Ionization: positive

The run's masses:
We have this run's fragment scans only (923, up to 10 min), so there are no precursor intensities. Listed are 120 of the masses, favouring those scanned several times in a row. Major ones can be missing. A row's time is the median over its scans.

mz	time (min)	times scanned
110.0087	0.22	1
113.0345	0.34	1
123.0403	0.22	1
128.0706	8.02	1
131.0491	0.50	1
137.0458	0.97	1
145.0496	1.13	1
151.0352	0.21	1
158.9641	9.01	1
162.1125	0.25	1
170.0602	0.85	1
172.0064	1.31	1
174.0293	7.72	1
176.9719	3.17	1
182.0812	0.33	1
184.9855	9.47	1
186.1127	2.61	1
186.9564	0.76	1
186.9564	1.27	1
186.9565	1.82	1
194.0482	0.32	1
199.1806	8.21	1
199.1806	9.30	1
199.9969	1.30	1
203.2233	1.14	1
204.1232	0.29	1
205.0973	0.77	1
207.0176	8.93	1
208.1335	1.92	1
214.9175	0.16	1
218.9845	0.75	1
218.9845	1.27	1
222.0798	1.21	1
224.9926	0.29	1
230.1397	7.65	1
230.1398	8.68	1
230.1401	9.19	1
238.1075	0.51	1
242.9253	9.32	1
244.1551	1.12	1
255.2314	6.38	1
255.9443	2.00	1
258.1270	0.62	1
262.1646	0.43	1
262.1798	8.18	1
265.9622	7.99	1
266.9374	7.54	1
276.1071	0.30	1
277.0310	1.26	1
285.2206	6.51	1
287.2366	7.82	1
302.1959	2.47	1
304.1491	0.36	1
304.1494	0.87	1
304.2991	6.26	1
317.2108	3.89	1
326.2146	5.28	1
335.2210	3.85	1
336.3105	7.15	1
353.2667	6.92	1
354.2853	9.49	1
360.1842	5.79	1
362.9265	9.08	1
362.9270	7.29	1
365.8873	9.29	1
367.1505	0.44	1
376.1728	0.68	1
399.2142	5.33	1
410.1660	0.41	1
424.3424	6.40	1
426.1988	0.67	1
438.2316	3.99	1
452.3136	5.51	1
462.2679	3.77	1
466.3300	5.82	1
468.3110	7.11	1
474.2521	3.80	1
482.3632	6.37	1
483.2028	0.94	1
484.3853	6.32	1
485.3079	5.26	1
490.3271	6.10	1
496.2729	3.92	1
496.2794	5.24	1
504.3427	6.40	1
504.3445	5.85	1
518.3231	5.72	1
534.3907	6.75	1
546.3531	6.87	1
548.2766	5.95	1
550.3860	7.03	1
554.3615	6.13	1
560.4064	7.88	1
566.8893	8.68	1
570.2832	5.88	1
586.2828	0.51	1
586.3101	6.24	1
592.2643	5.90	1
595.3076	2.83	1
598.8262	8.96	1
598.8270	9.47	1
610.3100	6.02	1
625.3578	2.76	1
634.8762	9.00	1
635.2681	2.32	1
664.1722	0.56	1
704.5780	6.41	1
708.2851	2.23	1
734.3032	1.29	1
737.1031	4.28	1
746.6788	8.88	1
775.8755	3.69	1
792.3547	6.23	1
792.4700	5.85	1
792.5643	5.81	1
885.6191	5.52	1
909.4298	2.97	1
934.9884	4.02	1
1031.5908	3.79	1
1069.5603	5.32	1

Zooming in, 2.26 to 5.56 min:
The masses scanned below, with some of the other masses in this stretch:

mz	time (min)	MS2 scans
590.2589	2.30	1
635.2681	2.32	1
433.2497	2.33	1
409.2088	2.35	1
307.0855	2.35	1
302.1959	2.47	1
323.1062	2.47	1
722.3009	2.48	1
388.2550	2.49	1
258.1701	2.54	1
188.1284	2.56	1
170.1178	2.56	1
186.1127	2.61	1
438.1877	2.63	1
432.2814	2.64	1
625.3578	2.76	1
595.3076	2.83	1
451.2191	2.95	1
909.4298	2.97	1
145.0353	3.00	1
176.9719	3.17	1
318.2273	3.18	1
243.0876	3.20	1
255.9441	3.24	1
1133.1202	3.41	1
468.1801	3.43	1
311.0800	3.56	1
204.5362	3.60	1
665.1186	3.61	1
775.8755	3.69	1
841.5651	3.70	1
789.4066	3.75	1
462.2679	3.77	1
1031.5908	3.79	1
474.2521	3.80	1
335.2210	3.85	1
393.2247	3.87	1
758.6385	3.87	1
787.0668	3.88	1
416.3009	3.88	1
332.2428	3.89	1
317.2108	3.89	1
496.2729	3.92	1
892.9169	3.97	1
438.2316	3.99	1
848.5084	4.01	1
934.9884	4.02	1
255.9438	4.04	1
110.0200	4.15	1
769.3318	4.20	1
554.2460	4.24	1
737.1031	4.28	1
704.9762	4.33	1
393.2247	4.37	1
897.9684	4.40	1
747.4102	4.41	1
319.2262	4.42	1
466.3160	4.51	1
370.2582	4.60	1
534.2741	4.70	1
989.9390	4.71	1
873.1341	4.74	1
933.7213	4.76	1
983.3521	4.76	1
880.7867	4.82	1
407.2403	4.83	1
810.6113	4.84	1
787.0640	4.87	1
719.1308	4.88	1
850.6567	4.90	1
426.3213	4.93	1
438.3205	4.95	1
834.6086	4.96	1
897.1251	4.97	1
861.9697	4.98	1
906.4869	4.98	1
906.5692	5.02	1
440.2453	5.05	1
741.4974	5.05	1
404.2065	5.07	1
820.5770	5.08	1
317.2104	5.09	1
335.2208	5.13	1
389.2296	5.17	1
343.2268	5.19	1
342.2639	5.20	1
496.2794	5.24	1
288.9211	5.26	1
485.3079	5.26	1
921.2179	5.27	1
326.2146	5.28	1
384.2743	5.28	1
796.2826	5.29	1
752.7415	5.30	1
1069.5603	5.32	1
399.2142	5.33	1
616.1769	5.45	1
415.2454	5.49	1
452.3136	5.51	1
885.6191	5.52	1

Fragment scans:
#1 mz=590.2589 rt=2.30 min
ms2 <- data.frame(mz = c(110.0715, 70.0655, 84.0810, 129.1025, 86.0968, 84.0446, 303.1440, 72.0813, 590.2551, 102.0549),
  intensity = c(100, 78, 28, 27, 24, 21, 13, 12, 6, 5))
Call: Likely formula C26H35N7O9 ([M+H]+, ion C26H36N7O9+). Class: Polypeptides.
Assigned peaks:
- 70.0655 C4H8N+
- 72.0813 C4H10N+
- 84.0446 C4H6NO+
- 84.0810 C5H10N+
- 86.0968 C5H12N+
- 102.0549 C4H8NO2+
- 110.0715 C5H8N3+
- 129.1025 C6H13N2O+
- 303.1440 C14H23O7+
- 590.2551 C26H36N7O9+ precursor
Candidates for C26H35N7O9 [M+H]+, with the chance of each:
- CC(NC(=O)C(NC(=O)C(N)CC(=O)O)C(C)O)C(=O)NC(Cc1cnc[nH]1)C(=O)NC(Cc1ccccc1)C(=O)O (in silico) 0.04
- CC(NC(=O)C(CCC(=O)O)NC(=O)C(N)CO)C(=O)NC(Cc1cnc[nH]1)C(=O)NC(Cc1ccccc1)C(=O)O (in silico) 0.03
- CC(NC(=O)C(CO)NC(=O)C(N)CCC(=O)O)C(=O)NC(Cc1cnc[nH]1)C(=O)NC(Cc1ccccc1)C(=O)O (in silico) 0.03
- not listed 0.90

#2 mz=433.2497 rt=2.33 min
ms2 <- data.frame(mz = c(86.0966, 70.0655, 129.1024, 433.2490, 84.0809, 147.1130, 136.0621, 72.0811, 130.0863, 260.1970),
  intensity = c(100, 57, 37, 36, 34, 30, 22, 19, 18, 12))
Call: Likely formula C19H36N4O5S ([M+H]+, ion C19H37N4O5S+).
Assigned peaks:
- 70.0655 C4H8N+
- 72.0811 C4H10N+
- 84.0809 C5H10N+
- 86.0966 C5H12N+
- 129.1024 C6H13N2O+
- 130.0863 C6H12NO2+
- 147.1130 C6H15N2O2+
- 260.1970 C12H26N3O3+
- 433.2490 C19H37N4O5S+ precursor

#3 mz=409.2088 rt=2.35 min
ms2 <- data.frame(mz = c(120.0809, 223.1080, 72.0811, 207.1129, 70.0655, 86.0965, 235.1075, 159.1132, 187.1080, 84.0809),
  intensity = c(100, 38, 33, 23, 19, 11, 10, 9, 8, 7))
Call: Likely formula C19H28N4O6 ([M+H]+, ion C19H29N4O6+).
Assigned peaks:
- 70.0655 C4H8N+
- 72.0811 C4H10N+
- 84.0809 C5H10N+
- 86.0965 C5H12N+
- 120.0809 C8H10N+
- 159.1132 C7H15N2O2+
- 187.1080 C8H15N2O3+
- 207.1129 C11H15N2O2+
- 223.1080 C11H15N2O3+
- 235.1075 C12H15N2O3+
Candidates for C19H28N4O6 [M+H]+, with the chance of each:
- CC(C)C(N)C(=O)NC(CO)C(=O)NC(Cc1ccccc1)C(=O)NCC(=O)O (in silico) 0.22
- not listed 0.78

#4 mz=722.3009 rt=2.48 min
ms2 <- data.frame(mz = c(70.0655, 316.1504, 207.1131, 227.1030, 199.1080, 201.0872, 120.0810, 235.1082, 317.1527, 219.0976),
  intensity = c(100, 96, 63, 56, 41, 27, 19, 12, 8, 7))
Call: Likely formula C31H43N7O13 ([M+H]+, ion C31H44N7O13+).
Assigned peaks:
- 70.0655 C4H8N+
- 120.0810 C8H10N+
- 199.1080 C9H15N2O3+
- 201.0872 C8H13N2O4+
- 207.1131 C11H15N2O2+
- 219.0976 C8H15N2O5+
- 227.1030 C10H15N2O4+
- 235.1082 C12H15N2O3+
- 316.1504 C13H22N3O6+
Candidates for C31H43N7O13 [M+H]+, with the chance of each:
- CC(NC(=O)C(CCC(=O)O)NC(=O)C1CCCN1C(=O)C(CC(=O)O)NC(=O)CNC(=O)C(Cc1ccccc1)NC(=O)C(N)CO)C(=O)O (in silico) 0.17
- not listed 0.83

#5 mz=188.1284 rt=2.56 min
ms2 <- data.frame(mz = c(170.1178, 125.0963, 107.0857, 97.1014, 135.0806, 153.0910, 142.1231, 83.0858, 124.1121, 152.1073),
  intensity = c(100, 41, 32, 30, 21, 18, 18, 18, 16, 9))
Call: [M+H]+ of C9H17NO3; best candidate, uncertain: 9-amino-9-oxononanoic acid, NC(=O)CCCCCCCC(=O)O.
Assigned peaks:
- 83.0858 C6H11+
- 97.1014 C7H13+ (loss of C2H5NO3)
- 107.0857 C8H11+
- 124.1121 C8H14N+ (loss of CH2O2 + H2O)
- 125.0963 C8H13O+ (loss of CH5NO2)
- 135.0806 C9H11O+ (loss of 2 H2O + NH3)
- 142.1231 C8H16NO+ (loss of CH2O2)
- 152.1073 C9H14NO+ (loss of 2 H2O)
- 153.0910 C9H13O2+ (loss of H2O + NH3)
- 170.1178 C9H16NO2+ (loss of H2O)
Candidates for C9H17NO3 [M+H]+, with the chance of each:
- 9-amino-9-oxononanoic acid, NC(=O)CCCCCCCC(=O)O 0.52
- 8-amino-7-oxononanoic acid, CC(N)C(=O)CCCCCC(=O)O 0.07
- 8-amino-2-methyl-8-oxooctanoic acid, CC(CCCCCC(N)=O)C(=O)O 0.05
- not listed 0.36

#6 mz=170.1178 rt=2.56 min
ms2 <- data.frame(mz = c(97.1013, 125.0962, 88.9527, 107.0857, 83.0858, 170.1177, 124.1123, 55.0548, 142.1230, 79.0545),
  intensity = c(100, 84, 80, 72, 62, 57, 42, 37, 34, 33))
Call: Appears at about the same time as scan 5, and together they fit one molecule, C9H17NO3, as [M+H]+ there and [M+H-H2O]+ here. So this ion is probably C9H16NO2+.
Assigned peaks:
- 55.0548 C4H7+
- 79.0545 C6H7+ (loss of C3H9NO2)
- 83.0858 C6H11+ (loss of C3H5NO2)
- 97.1013 C7H13+ (loss of C2H3NO2)
- 107.0857 C8H11+ (loss of CH5NO2)
- 124.1123 C8H14N+ (loss of CH2O2)
- 125.0962 C8H13O+ (loss of CH3NO)
- 142.1230 C8H16NO+ (loss of CO)
- 170.1177 C9H16NO2+ precursor

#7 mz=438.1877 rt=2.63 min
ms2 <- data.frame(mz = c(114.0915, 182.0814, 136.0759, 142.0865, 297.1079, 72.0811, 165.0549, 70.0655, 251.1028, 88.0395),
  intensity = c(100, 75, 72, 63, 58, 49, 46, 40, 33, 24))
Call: Likely formula C20H27N3O8 ([M+H]+, ion C20H28N3O8+).
Assigned peaks:
- 70.0655 C4H8N+
- 72.0811 C4H10N+
- 88.0395 C3H6NO2+
- 114.0915 C6H12NO+
- 136.0759 C8H10NO+
- 142.0865 C7H12NO2+
- 165.0549 C9H9O3+
- 182.0814 C9H12NO3+
- 251.1028 C12H15N2O4+
- 297.1079 C13H17N2O6+
Candidates for C20H27N3O8 [M+H]+, with the chance of each:
- CC(=O)NC(C(=O)NC(CC(=O)O)C(=O)NC(Cc1ccc(O)cc1)C(=O)O)C(C)C (in silico) 0.22
- not listed 0.78

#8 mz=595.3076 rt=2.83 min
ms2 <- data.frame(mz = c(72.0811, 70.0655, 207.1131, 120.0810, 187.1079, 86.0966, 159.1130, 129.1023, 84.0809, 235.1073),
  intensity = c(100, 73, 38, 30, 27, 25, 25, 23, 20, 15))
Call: Likely formula C27H42N6O9 ([M+H]+, ion C27H43N6O9+). Class: Polypeptides.
Assigned peaks:
- 70.0655 C4H8N+
- 72.0811 C4H10N+
- 84.0809 C5H10N+
- 86.0966 C5H12N+
- 120.0810 C8H10N+
- 129.1023 C6H13N2O+
- 159.1130 C7H15N2O2+
- 187.1079 C8H15N2O3+
- 207.1131 C11H15N2O2+
- 235.1073 C12H15N2O3+

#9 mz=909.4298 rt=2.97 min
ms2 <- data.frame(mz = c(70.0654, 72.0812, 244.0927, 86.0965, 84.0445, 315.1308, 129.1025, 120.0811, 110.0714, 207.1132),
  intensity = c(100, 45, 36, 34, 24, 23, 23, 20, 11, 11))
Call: By mass alone: 129.1025 C6H13N2O+, 120.0811 C8H10N+, 110.0714 C5H8N3+, 86.0965 C5H12N+, 84.0445 C4H6NO+, 72.0812 C4H10N+, 70.0654 C4H8N+. Possible markers: 120.0811 (phenylalanine immonium), 86.0965 (leucine or isoleucine immonium), 84.0445 (glutamate or glutamine fragment).

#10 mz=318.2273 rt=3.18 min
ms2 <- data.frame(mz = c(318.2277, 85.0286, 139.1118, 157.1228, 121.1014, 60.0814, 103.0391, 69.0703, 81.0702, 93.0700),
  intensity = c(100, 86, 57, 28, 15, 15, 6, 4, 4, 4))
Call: CAR 9:0;O, C16H31NO5, [M+H]+; acylcarnitine by its class-specific fragments.
Assigned peaks:
- 60.0814 C3H10N+
- 69.0703 C5H9+
- 81.0702 C6H9+
- 85.0286 C4H5O2+
- 93.0700 C7H9+
- 103.0391 C4H7O3+
- 121.1014 C9H13+
- 139.1118 C9H15O+
- 157.1228 C9H17O2+
- 318.2277 C16H32NO5+ precursor

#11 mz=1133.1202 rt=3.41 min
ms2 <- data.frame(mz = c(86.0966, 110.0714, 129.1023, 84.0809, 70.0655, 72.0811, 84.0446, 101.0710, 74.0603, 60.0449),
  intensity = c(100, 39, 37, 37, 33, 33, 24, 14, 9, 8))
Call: By mass alone: 129.1023 C6H13N2O+, 110.0714 C5H8N3+, 101.0710 C4H9N2O+, 86.0966 C5H12N+, 84.0809 C5H10N+, 84.0446 C4H6NO+, 74.0603 C3H8NO+, 72.0811 C4H10N+, 70.0655 C4H8N+, 60.0449 C2H6NO+. Possible markers: 110.0714 (histidine immonium), 86.0966 (leucine or isoleucine immonium), 84.0809 (lysine or pipecolate immonium).

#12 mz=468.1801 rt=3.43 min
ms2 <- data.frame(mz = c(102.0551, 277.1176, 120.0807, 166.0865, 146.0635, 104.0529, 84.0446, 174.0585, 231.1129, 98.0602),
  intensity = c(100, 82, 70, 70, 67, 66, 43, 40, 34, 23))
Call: Likely formula C21H29N3O7S ([M+H]+, ion C21H30N3O7S+). Class: Polypeptides.
Assigned peaks:
- 84.0446 C4H6NO+
- 98.0602 C5H8NO+
- 102.0551 C4H8NO2+
- 104.0529 C4H10NS+
- 120.0807 C8H10N+
- 146.0635 C6H12NOS+
- 166.0865 C9H12NO2+
- 174.0585 C7H12NO2S+
- 231.1129 C13H15N2O2+
- 277.1176 C14H17N2O4+
Candidates for C21H29N3O7S [M+H]+, with the chance of each:
- CSCCC(NC(C)=O)C(=O)NC(CCC(=O)O)C(=O)NC(Cc1ccccc1)C(=O)O (in silico) 0.22
- not listed 0.78

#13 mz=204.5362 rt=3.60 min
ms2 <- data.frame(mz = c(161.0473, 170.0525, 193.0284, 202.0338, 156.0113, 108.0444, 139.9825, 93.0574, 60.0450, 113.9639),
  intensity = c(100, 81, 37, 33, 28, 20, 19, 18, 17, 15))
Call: Unknown.

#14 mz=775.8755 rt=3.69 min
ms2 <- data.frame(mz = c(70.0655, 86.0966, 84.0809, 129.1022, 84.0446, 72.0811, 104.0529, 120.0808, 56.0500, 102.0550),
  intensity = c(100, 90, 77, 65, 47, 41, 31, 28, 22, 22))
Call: By mass alone: 129.1022 C6H13N2O+, 120.0808 C8H10N+, 102.0550 C4H8NO2+, 86.0966 C5H12N+, 84.0809 C5H10N+, 84.0446 C4H6NO+, 72.0811 C4H10N+, 70.0655 C4H8N+, 56.0500 C3H6N+. Possible markers: 120.0808 (phenylalanine immonium), 86.0966 (leucine or isoleucine immonium), 84.0809 (lysine or pipecolate immonium).

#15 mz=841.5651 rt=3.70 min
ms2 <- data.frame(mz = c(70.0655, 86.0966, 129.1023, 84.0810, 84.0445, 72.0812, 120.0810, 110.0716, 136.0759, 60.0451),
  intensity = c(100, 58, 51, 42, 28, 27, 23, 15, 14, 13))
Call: By mass alone: 136.0759 C8H10NO+, 129.1023 C6H13N2O+, 120.0810 C8H10N+, 110.0716 C5H8N3+, 86.0966 C5H12N+, 84.0810 C5H10N+, 84.0445 C4H6NO+, 72.0812 C4H10N+, 70.0655 C4H8N+, 60.0451 C2H6NO+. Possible markers: 120.0810 (phenylalanine immonium), 86.0966 (leucine or isoleucine immonium), 84.0810 (lysine or pipecolate immonium).

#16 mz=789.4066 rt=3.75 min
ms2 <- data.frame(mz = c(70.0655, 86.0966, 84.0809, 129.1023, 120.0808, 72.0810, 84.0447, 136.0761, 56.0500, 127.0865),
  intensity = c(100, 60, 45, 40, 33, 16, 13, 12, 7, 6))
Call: By mass alone: 136.0761 C8H10NO+, 129.1023 C6H13N2O+, 120.0808 C8H10N+, 86.0966 C5H12N+, 84.0809 C5H10N+, 84.0447 C4H6NO+, 72.0810 C4H10N+, 70.0655 C4H8N+, 56.0500 C3H6N+. Possible markers: 120.0808 (phenylalanine immonium), 86.0966 (leucine or isoleucine immonium), 84.0809 (lysine or pipecolate immonium).

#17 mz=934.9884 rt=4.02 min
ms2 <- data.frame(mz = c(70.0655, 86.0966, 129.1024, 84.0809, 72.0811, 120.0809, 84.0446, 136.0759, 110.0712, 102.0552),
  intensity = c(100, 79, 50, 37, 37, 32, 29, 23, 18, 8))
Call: By mass alone: 136.0759 C8H10NO+, 129.1024 C6H13N2O+, 120.0809 C8H10N+, 110.0712 C5H8N3+, 102.0552 C4H8NO2+, 86.0966 C5H12N+, 84.0809 C5H10N+, 84.0446 C4H6NO+, 72.0811 C4H10N+, 70.0655 C4H8N+. Possible markers: 136.0759 (tyrosine immonium), 120.0809 (phenylalanine immonium), 110.0712 (histidine immonium).

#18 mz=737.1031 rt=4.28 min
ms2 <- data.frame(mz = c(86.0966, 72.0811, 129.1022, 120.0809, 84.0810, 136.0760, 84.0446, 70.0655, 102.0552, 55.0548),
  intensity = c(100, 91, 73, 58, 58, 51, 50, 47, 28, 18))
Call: By mass alone: 136.0760 C8H10NO+, 129.1022 C6H13N2O+, 120.0809 C8H10N+, 102.0552 C4H8NO2+, 86.0966 C5H12N+, 84.0810 C5H10N+, 84.0446 C4H6NO+, 72.0811 C4H10N+, 70.0655 C4H8N+, 55.0548 C4H7+. Possible markers: 136.0760 (tyrosine immonium), 120.0809 (phenylalanine immonium), 86.0966 (leucine or isoleucine immonium).

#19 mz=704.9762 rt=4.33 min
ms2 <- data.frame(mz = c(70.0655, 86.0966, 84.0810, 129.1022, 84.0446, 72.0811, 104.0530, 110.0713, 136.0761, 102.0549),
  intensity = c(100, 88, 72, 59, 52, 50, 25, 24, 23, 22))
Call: By mass alone: 136.0761 C8H10NO+, 129.1022 C6H13N2O+, 110.0713 C5H8N3+, 102.0549 C4H8NO2+, 86.0966 C5H12N+, 84.0810 C5H10N+, 84.0446 C4H6NO+, 72.0811 C4H10N+, 70.0655 C4H8N+. Possible markers: 136.0761 (tyrosine immonium), 110.0713 (histidine immonium), 86.0966 (leucine or isoleucine immonium).

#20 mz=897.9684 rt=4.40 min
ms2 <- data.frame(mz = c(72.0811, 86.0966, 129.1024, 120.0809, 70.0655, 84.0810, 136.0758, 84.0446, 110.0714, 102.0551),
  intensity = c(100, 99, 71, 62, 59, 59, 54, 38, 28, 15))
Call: By mass alone: 136.0758 C8H10NO+, 129.1024 C6H13N2O+, 120.0809 C8H10N+, 110.0714 C5H8N3+, 102.0551 C4H8NO2+, 86.0966 C5H12N+, 84.0810 C5H10N+, 84.0446 C4H6NO+, 72.0811 C4H10N+, 70.0655 C4H8N+. Possible markers: 136.0758 (tyrosine immonium), 120.0809 (phenylalanine immonium), 110.0714 (histidine immonium).

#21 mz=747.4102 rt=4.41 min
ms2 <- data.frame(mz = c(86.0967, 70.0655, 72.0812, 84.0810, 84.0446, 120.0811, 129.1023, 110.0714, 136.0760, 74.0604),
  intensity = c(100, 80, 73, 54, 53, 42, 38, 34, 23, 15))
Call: By mass alone: 136.0760 C8H10NO+, 129.1023 C6H13N2O+, 120.0811 C8H10N+, 110.0714 C5H8N3+, 86.0967 C5H12N+, 84.0810 C5H10N+, 84.0446 C4H6NO+, 74.0604 C3H8NO+, 72.0812 C4H10N+, 70.0655 C4H8N+. Possible markers: 136.0760 (tyrosine immonium), 120.0811 (phenylalanine immonium), 110.0714 (histidine immonium).

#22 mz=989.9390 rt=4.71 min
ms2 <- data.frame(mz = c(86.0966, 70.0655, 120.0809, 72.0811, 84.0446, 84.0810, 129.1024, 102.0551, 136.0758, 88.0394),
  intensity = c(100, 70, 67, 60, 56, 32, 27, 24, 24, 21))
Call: By mass alone: 136.0758 C8H10NO+, 129.1024 C6H13N2O+, 120.0809 C8H10N+, 102.0551 C4H8NO2+, 88.0394 C3H6NO2+, 86.0966 C5H12N+, 84.0810 C5H10N+, 84.0446 C4H6NO+, 72.0811 C4H10N+, 70.0655 C4H8N+. Possible markers: 136.0758 (tyrosine immonium), 120.0809 (phenylalanine immonium), 86.0966 (leucine or isoleucine immonium).

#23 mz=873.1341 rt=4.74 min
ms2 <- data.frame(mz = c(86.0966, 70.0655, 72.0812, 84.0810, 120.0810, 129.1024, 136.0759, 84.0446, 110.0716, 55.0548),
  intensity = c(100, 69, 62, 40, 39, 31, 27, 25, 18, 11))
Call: By mass alone: 136.0759 C8H10NO+, 129.1024 C6H13N2O+, 120.0810 C8H10N+, 110.0716 C5H8N3+, 86.0966 C5H12N+, 84.0810 C5H10N+, 84.0446 C4H6NO+, 72.0812 C4H10N+, 70.0655 C4H8N+, 55.0548 C4H7+. Possible markers: 136.0759 (tyrosine immonium), 120.0810 (phenylalanine immonium), 110.0716 (histidine immonium).

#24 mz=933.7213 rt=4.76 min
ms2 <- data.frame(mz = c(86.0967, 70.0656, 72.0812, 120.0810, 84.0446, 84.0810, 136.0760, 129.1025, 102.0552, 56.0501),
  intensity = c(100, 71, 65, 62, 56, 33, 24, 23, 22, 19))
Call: By mass alone: 136.0760 C8H10NO+, 129.1025 C6H13N2O+, 120.0810 C8H10N+, 102.0552 C4H8NO2+, 86.0967 C5H12N+, 84.0810 C5H10N+, 84.0446 C4H6NO+, 72.0812 C4H10N+, 70.0656 C4H8N+, 56.0501 C3H6N+. Possible markers: 136.0760 (tyrosine immonium), 120.0810 (phenylalanine immonium), 86.0967 (leucine or isoleucine immonium).

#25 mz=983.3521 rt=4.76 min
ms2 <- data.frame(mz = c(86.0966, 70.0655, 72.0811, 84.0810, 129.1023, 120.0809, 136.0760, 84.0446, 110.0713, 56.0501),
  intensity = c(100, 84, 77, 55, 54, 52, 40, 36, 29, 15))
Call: By mass alone: 136.0760 C8H10NO+, 129.1023 C6H13N2O+, 120.0809 C8H10N+, 110.0713 C5H8N3+, 86.0966 C5H12N+, 84.0810 C5H10N+, 84.0446 C4H6NO+, 72.0811 C4H10N+, 70.0655 C4H8N+, 56.0501 C3H6N+. Possible markers: 136.0760 (tyrosine immonium), 120.0809 (phenylalanine immonium), 110.0713 (histidine immonium).

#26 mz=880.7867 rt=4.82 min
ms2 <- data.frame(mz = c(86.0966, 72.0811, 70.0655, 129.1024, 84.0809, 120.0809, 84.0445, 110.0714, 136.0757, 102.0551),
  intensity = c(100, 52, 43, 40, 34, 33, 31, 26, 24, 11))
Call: By mass alone: 136.0757 C8H10NO+, 129.1024 C6H13N2O+, 120.0809 C8H10N+, 110.0714 C5H8N3+, 102.0551 C4H8NO2+, 86.0966 C5H12N+, 84.0809 C5H10N+, 84.0445 C4H6NO+, 72.0811 C4H10N+, 70.0655 C4H8N+. Possible markers: 136.0757 (tyrosine immonium), 120.0809 (phenylalanine immonium), 110.0714 (histidine immonium).

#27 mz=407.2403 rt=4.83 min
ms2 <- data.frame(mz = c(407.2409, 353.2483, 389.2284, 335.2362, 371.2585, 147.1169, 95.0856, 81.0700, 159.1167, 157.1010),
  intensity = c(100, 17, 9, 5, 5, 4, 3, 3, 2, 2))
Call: By mass alone: 159.1167 C12H15+, 157.1010 C12H13+, 147.1169 C11H15+, 95.0856 C7H11+, 81.0700 C6H9+.

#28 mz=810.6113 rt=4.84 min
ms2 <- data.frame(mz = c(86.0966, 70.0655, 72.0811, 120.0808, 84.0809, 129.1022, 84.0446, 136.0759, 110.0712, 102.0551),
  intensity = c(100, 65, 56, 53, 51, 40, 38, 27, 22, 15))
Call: By mass alone: 136.0759 C8H10NO+, 129.1022 C6H13N2O+, 120.0808 C8H10N+, 110.0712 C5H8N3+, 102.0551 C4H8NO2+, 86.0966 C5H12N+, 84.0809 C5H10N+, 84.0446 C4H6NO+, 72.0811 C4H10N+, 70.0655 C4H8N+. Possible markers: 136.0759 (tyrosine immonium), 120.0808 (phenylalanine immonium), 110.0712 (histidine immonium).

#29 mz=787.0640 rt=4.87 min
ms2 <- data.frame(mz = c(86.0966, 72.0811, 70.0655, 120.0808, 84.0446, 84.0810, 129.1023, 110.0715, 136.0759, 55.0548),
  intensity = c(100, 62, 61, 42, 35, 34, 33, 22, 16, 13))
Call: By mass alone: 136.0759 C8H10NO+, 129.1023 C6H13N2O+, 120.0808 C8H10N+, 110.0715 C5H8N3+, 86.0966 C5H12N+, 84.0810 C5H10N+, 84.0446 C4H6NO+, 72.0811 C4H10N+, 70.0655 C4H8N+, 55.0548 C4H7+. Possible markers: 136.0759 (tyrosine immonium), 120.0808 (phenylalanine immonium), 110.0715 (histidine immonium).

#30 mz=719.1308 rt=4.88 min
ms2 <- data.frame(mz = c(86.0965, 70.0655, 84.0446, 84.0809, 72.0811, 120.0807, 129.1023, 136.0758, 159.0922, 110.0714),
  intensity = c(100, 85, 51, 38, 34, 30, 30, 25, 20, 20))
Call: By mass alone: 159.0922 C10H11N2+, 136.0758 C8H10NO+, 129.1023 C6H13N2O+, 120.0807 C8H10N+, 110.0714 C5H8N3+, 86.0965 C5H12N+, 84.0809 C5H10N+, 84.0446 C4H6NO+, 72.0811 C4H10N+, 70.0655 C4H8N+. Possible markers: 159.0922 (tryptophan immonium), 136.0758 (tyrosine immonium), 120.0807 (phenylalanine immonium). Formula candidates: C29H27N4O18+, score 0.20.

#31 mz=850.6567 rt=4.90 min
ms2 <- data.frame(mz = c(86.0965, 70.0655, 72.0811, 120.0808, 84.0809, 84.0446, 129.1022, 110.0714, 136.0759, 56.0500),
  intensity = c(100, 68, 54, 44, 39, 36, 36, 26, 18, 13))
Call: By mass alone: 136.0759 C8H10NO+, 129.1022 C6H13N2O+, 120.0808 C8H10N+, 110.0714 C5H8N3+, 86.0965 C5H12N+, 84.0809 C5H10N+, 84.0446 C4H6NO+, 72.0811 C4H10N+, 70.0655 C4H8N+, 56.0500 C3H6N+. Possible markers: 136.0759 (tyrosine immonium), 120.0808 (phenylalanine immonium), 110.0714 (histidine immonium).

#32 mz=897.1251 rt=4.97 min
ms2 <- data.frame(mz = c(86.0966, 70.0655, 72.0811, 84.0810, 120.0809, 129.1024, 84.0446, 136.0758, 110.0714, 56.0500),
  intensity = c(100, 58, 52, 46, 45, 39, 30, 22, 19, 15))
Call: By mass alone: 136.0758 C8H10NO+, 129.1024 C6H13N2O+, 120.0809 C8H10N+, 110.0714 C5H8N3+, 86.0966 C5H12N+, 84.0810 C5H10N+, 84.0446 C4H6NO+, 72.0811 C4H10N+, 70.0655 C4H8N+, 56.0500 C3H6N+. Possible markers: 136.0758 (tyrosine immonium), 120.0809 (phenylalanine immonium), 110.0714 (histidine immonium).

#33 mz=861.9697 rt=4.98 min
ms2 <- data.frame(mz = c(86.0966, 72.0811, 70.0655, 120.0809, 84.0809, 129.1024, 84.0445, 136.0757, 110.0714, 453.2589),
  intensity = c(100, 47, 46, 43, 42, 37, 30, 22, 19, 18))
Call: By mass alone: 136.0757 C8H10NO+, 129.1024 C6H13N2O+, 120.0809 C8H10N+, 110.0714 C5H8N3+, 86.0966 C5H12N+, 84.0809 C5H10N+, 84.0445 C4H6NO+, 72.0811 C4H10N+, 70.0655 C4H8N+. Possible markers: 136.0757 (tyrosine immonium), 120.0809 (phenylalanine immonium), 110.0714 (histidine immonium).

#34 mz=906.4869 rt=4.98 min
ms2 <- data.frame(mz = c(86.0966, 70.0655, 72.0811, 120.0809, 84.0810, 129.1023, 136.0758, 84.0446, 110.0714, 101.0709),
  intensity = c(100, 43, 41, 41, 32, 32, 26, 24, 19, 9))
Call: By mass alone: 136.0758 C8H10NO+, 129.1023 C6H13N2O+, 120.0809 C8H10N+, 110.0714 C5H8N3+, 101.0709 C4H9N2O+, 86.0966 C5H12N+, 84.0810 C5H10N+, 84.0446 C4H6NO+, 72.0811 C4H10N+, 70.0655 C4H8N+. Possible markers: 136.0758 (tyrosine immonium), 120.0809 (phenylalanine immonium), 110.0714 (histidine immonium).

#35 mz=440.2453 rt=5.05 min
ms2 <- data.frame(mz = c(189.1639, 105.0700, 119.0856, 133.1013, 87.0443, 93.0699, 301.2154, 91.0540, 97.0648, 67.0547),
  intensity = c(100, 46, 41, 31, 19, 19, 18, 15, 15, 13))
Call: Formula C23H37NO5S, ion [M+H]+. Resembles LTE4 (CCCCCC=CCC=CC=CC=CC(SCC(N)C(=O)O)C(O)CCCC(=O)O) but not peak for peak; possibly an isomer. Branching and double-bond position are not determined by this spectrum.
Assigned peaks:
- 67.0547 C5H7+
- 87.0443 C4H7O2+
- 91.0540 C7H7+
- 93.0699 C7H9+
- 97.0648 C6H9O+
- 105.0700 C8H9+
- 119.0856 C9H11+
- 133.1013 C10H13+
- 189.1639 C14H21+
- 301.2154 C20H29O2+

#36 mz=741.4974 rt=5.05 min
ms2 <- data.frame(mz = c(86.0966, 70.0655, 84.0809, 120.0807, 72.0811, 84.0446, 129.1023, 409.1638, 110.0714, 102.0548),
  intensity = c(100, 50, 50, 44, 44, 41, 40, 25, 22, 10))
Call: By mass alone: 129.1023 C6H13N2O+, 120.0807 C8H10N+, 110.0714 C5H8N3+, 102.0548 C4H8NO2+, 86.0966 C5H12N+, 84.0809 C5H10N+, 84.0446 C4H6NO+, 72.0811 C4H10N+, 70.0655 C4H8N+. Possible markers: 120.0807 (phenylalanine immonium), 110.0714 (histidine immonium), 86.0966 (leucine or isoleucine immonium).

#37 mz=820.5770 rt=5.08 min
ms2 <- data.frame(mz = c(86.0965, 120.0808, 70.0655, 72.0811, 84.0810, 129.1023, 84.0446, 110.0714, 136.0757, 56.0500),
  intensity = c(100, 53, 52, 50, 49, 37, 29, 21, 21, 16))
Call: By mass alone: 136.0757 C8H10NO+, 129.1023 C6H13N2O+, 120.0808 C8H10N+, 110.0714 C5H8N3+, 86.0965 C5H12N+, 84.0810 C5H10N+, 84.0446 C4H6NO+, 72.0811 C4H10N+, 70.0655 C4H8N+, 56.0500 C3H6N+. Possible markers: 136.0757 (tyrosine immonium), 120.0808 (phenylalanine immonium), 110.0714 (histidine immonium).

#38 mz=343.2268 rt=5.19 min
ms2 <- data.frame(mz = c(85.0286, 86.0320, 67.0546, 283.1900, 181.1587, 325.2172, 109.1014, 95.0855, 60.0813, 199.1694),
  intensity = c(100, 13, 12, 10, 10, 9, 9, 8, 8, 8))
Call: Composition C22H31O3+; not identified further.
Assigned peaks:
- 67.0546 C5H7+
- 85.0286 C4H5O2+
- 95.0855 C7H11+
- 109.1014 C8H13+
- 181.1587 C12H21O+
- 199.1694 C12H23O2+
- 325.2172 C22H29O2+ (loss of H2O)

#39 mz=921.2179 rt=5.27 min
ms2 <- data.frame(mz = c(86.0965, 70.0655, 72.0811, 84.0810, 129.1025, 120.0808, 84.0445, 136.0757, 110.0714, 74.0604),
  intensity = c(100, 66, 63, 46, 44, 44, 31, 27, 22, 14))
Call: By mass alone: 136.0757 C8H10NO+, 129.1025 C6H13N2O+, 120.0808 C8H10N+, 110.0714 C5H8N3+, 86.0965 C5H12N+, 84.0810 C5H10N+, 84.0445 C4H6NO+, 74.0604 C3H8NO+, 72.0811 C4H10N+, 70.0655 C4H8N+. Possible markers: 136.0757 (tyrosine immonium), 120.0808 (phenylalanine immonium), 110.0714 (histidine immonium).

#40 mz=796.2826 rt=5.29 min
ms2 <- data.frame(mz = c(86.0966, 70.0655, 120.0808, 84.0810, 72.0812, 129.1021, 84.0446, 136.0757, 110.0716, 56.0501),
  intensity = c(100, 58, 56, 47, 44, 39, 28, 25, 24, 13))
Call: By mass alone: 136.0757 C8H10NO+, 120.0808 C8H10N+, 86.0966 C5H12N+, 84.0810 C5H10N+, 84.0446 C4H6NO+, 72.0812 C4H10N+, 70.0655 C4H8N+, 56.0501 C3H6N+. Possible markers: 136.0757 (tyrosine immonium), 120.0808 (phenylalanine immonium), 86.0966 (leucine or isoleucine immonium).

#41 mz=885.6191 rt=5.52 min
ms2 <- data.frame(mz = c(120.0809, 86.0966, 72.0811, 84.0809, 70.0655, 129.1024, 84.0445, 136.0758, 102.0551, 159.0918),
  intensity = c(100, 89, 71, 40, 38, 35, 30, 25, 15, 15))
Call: By mass alone: 159.0918 C10H11N2+, 136.0758 C8H10NO+, 129.1024 C6H13N2O+, 120.0809 C8H10N+, 102.0551 C4H8NO2+, 86.0966 C5H12N+, 84.0809 C5H10N+, 84.0445 C4H6NO+, 72.0811 C4H10N+, 70.0655 C4H8N+. Possible markers: 159.0918 (tryptophan immonium), 136.0758 (tyrosine immonium), 120.0809 (phenylalanine immonium).

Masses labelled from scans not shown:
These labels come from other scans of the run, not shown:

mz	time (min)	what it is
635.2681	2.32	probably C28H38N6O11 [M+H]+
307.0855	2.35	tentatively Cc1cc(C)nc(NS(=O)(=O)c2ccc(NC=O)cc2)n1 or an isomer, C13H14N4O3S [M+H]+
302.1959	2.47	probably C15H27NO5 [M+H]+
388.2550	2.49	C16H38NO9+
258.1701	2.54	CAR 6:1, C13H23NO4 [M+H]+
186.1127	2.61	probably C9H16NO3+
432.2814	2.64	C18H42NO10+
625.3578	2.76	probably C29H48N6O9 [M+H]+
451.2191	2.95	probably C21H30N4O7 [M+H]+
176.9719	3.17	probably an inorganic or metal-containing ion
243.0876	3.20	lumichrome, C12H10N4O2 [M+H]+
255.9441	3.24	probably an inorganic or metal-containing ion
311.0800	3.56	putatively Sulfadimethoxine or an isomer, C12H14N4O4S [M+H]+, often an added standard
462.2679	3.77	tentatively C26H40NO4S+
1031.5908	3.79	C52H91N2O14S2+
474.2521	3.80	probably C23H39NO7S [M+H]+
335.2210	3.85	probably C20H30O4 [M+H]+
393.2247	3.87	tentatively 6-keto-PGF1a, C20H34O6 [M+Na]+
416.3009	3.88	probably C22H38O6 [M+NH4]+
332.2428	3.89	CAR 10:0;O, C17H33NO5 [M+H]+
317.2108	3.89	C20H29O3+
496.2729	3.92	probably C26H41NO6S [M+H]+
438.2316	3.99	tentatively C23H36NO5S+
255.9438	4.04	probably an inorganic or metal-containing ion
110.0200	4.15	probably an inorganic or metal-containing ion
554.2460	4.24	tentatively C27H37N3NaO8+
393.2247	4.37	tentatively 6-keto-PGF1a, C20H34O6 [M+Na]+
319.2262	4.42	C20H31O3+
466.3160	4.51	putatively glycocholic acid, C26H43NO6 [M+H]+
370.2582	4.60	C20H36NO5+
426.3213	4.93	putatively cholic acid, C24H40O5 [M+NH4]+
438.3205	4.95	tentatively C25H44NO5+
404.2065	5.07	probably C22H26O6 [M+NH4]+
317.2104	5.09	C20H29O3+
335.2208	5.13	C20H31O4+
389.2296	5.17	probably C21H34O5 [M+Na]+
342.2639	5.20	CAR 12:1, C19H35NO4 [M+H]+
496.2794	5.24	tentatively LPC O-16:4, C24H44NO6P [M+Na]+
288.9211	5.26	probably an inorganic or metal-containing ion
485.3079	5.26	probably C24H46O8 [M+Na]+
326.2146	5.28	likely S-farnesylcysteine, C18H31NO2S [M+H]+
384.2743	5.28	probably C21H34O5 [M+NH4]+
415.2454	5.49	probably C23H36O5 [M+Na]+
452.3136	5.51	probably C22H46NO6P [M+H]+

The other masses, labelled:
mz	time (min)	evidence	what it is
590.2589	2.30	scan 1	probably C26H35N7O9 [M+H]+
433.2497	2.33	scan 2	probably C19H36N4O5S [M+H]+
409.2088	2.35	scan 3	probably C19H28N4O6 [M+H]+
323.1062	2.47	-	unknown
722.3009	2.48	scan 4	probably C31H43N7O13 [M+H]+
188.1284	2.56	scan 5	tentatively 9-amino-9-oxononanoic acid, C9H17NO3 [M+H]+
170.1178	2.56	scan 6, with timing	probably [M+H-H2O]+ of the molecule that gives 188.1284 (tentatively 9-amino-9-oxononanoic acid)
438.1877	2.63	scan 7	probably C20H27N3O8 [M+H]+
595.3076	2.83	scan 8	probably C27H42N6O9 [M+H]+
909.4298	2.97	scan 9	unknown
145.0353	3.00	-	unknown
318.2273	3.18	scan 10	CAR 9:0;O, C16H31NO5 [M+H]+
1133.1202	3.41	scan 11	unknown
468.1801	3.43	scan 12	probably C21H29N3O7S [M+H]+
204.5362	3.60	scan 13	unknown
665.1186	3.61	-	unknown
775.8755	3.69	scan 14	unknown
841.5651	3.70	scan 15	unknown
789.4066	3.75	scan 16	unknown
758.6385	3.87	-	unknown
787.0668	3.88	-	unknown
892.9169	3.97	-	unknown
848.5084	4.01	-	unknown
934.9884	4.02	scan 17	unknown
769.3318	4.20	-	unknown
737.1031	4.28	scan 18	unknown
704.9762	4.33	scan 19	unknown
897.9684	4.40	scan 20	unknown
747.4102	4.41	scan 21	unknown
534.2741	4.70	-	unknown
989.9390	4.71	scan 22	unknown
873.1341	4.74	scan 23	unknown
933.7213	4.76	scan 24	unknown
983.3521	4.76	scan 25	unknown
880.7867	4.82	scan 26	unknown
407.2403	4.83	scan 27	unknown
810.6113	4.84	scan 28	unknown
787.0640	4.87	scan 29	unknown
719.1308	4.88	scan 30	unknown
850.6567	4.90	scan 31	unknown
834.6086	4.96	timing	probably [2M+NH4]+ of the molecule that gives 426.3213 (putatively cholic acid)
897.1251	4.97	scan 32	unknown
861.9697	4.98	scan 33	unknown
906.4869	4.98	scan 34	unknown
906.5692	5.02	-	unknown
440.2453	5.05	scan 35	tentatively LTE4 or an isomer, C23H37NO5S [M+H]+
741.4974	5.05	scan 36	unknown
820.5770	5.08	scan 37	unknown
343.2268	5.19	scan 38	C22H31O3+
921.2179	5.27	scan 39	unknown
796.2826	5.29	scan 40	unknown
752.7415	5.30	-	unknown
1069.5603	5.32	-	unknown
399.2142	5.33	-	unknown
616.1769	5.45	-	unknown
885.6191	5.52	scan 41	unknown

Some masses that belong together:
- At 2.56 min, 2 masses probably come from one molecule, tentatively 9-amino-9-oxononanoic acid (C9H17NO3): 188.1284 [M+H]+ and 170.1178 [M+H-H2O]+.
- At 4.93 min, 2 masses probably come from one molecule, putatively cholic acid (C24H40O5): 426.3213 [M+NH4]+ and 834.6086 [2M+NH4]+.